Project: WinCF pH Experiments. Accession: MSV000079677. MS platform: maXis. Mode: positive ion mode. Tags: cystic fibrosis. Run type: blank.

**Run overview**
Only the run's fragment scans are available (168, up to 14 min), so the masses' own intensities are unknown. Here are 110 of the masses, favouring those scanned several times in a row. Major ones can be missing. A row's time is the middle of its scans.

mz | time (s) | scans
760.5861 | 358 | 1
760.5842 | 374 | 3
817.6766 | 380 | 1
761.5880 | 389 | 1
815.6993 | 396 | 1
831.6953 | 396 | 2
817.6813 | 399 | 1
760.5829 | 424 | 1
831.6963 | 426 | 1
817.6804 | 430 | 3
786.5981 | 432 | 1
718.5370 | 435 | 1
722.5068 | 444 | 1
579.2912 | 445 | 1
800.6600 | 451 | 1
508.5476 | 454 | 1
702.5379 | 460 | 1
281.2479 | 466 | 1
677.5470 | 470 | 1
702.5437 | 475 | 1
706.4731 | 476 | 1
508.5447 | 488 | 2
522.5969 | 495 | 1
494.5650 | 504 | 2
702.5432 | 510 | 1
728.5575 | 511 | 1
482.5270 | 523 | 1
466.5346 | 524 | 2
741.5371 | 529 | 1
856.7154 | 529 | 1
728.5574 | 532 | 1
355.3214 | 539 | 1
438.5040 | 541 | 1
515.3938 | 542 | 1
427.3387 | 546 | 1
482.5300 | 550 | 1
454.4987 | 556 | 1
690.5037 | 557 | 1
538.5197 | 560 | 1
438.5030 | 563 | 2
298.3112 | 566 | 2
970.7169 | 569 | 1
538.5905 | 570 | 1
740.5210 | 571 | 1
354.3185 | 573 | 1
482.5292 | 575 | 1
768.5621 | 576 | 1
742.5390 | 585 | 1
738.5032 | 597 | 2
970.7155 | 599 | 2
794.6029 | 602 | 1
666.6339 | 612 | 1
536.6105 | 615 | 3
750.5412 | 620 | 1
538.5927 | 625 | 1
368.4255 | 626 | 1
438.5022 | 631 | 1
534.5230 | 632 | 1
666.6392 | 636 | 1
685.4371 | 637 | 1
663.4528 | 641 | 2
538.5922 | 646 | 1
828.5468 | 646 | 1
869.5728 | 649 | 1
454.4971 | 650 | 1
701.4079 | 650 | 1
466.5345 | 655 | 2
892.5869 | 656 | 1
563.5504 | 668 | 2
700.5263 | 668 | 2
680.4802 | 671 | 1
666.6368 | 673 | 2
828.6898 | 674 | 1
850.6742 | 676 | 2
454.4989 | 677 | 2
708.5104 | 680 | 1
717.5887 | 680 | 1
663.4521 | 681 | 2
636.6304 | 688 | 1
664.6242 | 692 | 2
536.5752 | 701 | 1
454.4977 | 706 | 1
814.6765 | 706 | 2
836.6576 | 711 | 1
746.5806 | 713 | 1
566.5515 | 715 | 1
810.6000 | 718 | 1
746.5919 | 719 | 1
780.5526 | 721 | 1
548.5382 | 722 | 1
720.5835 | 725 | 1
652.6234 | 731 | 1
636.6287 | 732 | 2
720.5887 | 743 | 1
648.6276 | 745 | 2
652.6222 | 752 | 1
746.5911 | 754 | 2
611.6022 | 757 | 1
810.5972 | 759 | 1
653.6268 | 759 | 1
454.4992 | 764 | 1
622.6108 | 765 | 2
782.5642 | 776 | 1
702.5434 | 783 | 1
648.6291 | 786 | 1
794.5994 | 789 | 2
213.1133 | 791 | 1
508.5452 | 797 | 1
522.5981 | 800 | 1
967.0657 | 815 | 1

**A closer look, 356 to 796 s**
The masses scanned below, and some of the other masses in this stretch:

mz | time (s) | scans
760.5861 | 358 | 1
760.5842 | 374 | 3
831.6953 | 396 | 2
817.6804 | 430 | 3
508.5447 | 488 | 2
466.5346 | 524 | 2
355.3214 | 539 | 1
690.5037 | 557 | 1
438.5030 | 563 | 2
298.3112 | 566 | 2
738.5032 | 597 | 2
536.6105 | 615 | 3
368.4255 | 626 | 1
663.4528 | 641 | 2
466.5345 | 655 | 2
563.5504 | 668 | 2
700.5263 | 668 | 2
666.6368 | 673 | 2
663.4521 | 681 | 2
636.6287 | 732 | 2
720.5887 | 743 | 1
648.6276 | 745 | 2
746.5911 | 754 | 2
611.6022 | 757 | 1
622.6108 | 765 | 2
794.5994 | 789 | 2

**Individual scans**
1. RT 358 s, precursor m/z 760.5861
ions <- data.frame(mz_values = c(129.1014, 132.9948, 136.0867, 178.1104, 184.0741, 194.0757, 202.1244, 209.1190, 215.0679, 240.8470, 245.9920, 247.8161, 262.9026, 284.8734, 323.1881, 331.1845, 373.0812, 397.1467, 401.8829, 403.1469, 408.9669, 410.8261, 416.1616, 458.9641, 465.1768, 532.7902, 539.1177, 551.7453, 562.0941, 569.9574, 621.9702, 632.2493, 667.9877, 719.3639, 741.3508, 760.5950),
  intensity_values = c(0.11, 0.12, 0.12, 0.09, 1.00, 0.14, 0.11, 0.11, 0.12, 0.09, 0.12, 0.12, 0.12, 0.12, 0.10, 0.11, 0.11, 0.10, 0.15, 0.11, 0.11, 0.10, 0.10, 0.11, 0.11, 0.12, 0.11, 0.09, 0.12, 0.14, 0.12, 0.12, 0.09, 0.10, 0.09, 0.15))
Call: Lipid: PC 34:1 (C42H82NO8P, [M+H]+). Only the total of carbons and double bonds is known.
Assigned peaks:
- 215.0679 C6H16O6P+
- 209.1190 C15H15N+•

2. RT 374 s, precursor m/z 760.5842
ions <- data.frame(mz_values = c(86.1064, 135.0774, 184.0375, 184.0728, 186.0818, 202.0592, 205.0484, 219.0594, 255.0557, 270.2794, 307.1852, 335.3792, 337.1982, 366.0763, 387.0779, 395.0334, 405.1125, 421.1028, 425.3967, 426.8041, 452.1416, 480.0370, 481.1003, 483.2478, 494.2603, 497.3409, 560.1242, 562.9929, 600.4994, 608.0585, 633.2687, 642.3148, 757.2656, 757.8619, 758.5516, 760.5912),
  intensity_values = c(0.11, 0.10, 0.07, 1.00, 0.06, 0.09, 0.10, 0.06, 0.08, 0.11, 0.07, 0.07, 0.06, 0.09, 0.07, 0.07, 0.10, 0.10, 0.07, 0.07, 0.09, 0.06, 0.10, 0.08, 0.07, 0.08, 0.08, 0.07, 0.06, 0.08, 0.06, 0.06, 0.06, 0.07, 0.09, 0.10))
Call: Lipid: PC 34:1 (C42H82NO8P, [M+H]+). Only the total of carbons and double bonds is known.
Assigned peaks:
- 760.5912 precursor
- 425.3967 C27H53O3+
- 270.2794 C17H36NO+
- 205.0484 C11H9O4+
- 184.0375 C4H11NO5P+

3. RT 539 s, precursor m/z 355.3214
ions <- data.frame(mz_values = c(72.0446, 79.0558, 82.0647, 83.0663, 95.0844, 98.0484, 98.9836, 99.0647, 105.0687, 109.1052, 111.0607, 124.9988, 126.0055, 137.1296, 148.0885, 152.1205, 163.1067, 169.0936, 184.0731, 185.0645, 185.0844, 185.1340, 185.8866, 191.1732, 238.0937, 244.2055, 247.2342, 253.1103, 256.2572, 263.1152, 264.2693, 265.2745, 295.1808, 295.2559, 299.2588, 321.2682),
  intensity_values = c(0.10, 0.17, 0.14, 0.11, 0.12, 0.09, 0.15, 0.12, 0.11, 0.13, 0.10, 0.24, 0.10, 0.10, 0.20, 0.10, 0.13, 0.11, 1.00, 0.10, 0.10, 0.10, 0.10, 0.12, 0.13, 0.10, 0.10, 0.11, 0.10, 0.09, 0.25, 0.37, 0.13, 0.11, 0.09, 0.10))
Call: Fragments with one fitting formula: 82.0647 C5H8N+, 72.0446 C3H6NO+. Formula: undetermined. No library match.

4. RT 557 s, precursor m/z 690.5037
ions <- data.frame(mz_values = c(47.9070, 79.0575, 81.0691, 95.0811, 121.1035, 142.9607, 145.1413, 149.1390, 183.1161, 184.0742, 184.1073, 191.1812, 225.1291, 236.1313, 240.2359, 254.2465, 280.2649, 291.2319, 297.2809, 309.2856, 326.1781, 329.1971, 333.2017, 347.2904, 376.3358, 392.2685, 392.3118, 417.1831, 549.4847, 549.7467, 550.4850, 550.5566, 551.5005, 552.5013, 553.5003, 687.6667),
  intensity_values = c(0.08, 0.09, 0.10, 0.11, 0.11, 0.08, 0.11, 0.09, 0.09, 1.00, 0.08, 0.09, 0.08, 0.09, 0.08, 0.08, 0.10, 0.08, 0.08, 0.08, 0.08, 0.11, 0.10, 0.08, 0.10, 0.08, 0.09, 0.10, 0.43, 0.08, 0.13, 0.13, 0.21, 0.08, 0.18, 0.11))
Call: Ion formula probably C37H73NO8P+.
Assigned peaks:
- 551.5005 C35H67O4+
- 550.5566 C36H72NO2+
- 550.4850 C34H64NO4+
- 549.4847 C35H65O4+
- 291.2319 C19H31O2+
- 280.2649 C18H34NO+
- 254.2465 C16H32NO+
- 183.1161 C14H15+
- 81.0691 C6H9+

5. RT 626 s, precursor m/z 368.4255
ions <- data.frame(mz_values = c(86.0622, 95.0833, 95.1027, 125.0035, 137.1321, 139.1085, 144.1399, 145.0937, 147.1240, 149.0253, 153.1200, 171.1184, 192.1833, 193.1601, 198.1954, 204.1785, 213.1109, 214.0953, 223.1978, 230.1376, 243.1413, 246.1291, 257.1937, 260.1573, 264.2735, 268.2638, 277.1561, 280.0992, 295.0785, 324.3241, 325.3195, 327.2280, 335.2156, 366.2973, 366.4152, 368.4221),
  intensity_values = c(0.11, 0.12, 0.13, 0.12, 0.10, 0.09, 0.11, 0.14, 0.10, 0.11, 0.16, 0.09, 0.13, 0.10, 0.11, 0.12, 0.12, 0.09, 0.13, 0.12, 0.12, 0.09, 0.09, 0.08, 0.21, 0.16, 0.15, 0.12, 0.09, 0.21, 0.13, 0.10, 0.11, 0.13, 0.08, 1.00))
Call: Ion formula probably C25H54N+. Much of the strong signal is not assigned to this ion.

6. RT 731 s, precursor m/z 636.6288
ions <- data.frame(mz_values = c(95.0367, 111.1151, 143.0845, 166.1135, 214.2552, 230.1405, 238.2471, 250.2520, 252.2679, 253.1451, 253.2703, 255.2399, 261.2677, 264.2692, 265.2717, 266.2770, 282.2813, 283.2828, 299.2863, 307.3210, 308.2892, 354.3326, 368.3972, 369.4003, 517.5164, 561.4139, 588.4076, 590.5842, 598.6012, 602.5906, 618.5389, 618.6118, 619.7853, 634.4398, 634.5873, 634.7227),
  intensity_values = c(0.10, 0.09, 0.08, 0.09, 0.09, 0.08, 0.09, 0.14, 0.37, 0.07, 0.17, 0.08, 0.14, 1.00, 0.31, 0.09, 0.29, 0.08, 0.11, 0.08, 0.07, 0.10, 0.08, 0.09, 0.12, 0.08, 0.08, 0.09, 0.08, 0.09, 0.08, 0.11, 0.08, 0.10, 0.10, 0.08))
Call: ceramide; Cer 18:1;O2/23:0; C41H81NO3; [M+H]+. Double-bond positions are not determined.
Assigned peaks:
- 590.5842 C39H76NO2+
- 264.2692 C18H34N+
- 252.2679 C17H34N+
- 250.2520 C17H32N+
- 143.0845 C11H11+

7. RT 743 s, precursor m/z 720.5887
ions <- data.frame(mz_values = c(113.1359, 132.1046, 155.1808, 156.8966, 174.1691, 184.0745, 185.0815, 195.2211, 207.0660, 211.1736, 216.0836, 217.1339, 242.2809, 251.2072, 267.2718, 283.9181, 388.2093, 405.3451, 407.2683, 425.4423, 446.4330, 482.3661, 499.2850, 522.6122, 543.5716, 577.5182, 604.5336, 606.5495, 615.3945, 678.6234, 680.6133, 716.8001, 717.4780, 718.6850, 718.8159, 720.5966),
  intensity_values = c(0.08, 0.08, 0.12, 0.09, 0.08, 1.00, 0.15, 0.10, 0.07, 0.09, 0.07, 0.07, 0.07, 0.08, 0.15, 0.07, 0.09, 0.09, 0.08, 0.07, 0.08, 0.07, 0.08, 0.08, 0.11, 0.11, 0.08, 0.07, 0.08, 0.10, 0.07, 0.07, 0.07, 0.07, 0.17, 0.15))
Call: Lipid: PC O-32:0 (C40H82NO7P, [M+H]+). Sum composition; the individual chains are not resolved.
Assigned peaks:
- 720.5966 precursor
- 577.5182 C37H69O4+
- 207.0660 C11H11O4+
- 185.0815 C9H13O4+

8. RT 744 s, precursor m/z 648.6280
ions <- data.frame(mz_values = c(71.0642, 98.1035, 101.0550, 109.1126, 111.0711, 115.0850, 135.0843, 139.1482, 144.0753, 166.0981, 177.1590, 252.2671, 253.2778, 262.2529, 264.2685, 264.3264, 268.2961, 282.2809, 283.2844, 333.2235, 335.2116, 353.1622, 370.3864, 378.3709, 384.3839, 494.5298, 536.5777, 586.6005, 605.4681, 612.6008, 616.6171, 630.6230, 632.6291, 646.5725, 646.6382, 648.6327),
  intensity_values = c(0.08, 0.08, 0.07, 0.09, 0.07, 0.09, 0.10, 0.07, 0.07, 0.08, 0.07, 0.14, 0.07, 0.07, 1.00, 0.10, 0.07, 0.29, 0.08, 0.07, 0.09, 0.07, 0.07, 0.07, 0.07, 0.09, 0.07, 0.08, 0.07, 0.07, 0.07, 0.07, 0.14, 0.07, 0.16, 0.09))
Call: ceramide; Cer 18:1;O2/24:1; C42H81NO3; [M+H]+.
Assigned peaks:
- 648.6327 precursor
- 536.5777 C36H74NO+
- 494.5298 C33H68NO+
- 384.3839 C24H50NO2+
- 378.3709 C25H48NO+
- 264.2685 C18H34N+
- 262.2529 C18H32N+
- 252.2671 C17H34N+
- 139.1482 C10H19+

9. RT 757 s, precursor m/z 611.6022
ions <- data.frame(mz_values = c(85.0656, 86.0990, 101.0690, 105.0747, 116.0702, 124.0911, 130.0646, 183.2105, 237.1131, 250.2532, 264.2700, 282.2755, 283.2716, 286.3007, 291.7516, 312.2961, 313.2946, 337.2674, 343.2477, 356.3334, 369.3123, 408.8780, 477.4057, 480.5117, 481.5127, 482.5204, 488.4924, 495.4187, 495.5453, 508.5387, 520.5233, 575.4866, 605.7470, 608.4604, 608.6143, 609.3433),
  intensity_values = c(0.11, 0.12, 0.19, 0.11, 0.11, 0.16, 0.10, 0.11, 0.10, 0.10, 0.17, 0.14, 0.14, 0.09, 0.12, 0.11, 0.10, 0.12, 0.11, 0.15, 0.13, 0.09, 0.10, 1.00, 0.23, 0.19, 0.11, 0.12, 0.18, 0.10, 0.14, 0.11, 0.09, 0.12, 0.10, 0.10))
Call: Fragments with one fitting formula: 130.0646 C9H8N+, 116.0702 C5H10NO2+, 85.0656 C5H9O+. Formula: undetermined. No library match.

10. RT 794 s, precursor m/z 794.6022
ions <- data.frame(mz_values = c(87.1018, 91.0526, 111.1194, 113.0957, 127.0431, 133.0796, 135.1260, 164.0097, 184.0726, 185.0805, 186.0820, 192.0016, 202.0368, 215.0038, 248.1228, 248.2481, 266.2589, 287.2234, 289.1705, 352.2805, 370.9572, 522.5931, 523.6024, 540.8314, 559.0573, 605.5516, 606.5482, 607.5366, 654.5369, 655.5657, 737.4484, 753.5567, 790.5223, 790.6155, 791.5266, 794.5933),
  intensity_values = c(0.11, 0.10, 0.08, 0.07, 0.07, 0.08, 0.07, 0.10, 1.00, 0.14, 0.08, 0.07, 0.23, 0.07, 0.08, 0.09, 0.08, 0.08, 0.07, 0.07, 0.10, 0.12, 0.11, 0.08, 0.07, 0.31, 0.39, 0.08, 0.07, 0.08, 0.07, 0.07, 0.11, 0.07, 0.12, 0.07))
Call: [M+H]+ of PC O-38:5, C46H84NO7P (rule-based lipid annotation). Only the total of carbons and double bonds is known.
Assigned peaks:
- 655.5657 C43H75O4+
- 605.5516 C39H73O4+
- 522.5931 C36H76N+
- 185.0805 C9H13O4+
- 164.0097 C4H7NO4P+
- 113.0957 C7H13O+

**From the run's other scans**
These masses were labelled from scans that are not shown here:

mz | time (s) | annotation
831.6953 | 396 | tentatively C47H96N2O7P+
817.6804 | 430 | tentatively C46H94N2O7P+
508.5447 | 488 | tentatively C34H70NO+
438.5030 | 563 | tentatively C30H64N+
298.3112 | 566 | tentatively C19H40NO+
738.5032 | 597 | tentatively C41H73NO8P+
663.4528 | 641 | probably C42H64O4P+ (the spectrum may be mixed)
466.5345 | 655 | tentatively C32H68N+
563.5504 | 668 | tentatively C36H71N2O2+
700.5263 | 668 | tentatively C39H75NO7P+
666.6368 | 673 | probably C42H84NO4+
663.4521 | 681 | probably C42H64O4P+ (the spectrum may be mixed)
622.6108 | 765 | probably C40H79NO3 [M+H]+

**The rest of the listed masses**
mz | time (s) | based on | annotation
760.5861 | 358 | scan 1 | PC 34:1, C42H82NO8P [M+H]+
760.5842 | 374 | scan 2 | PC 34:1, C42H82NO8P [M+H]+
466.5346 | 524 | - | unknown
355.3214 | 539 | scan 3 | unknown
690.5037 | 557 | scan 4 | tentatively C37H73NO8P+
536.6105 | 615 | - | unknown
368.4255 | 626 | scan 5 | tentatively C25H54N+ (the spectrum may be mixed)
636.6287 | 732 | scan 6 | Cer 18:1;O2/23:0, C41H81NO3 [M+H]+
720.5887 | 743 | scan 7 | PC O-32:0, C40H82NO7P [M+H]+
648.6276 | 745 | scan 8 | Cer 18:1;O2/24:1, C42H81NO3 [M+H]+
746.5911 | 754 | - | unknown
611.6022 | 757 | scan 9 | unknown
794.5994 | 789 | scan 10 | PC O-38:5, C46H84NO7P [M+H]+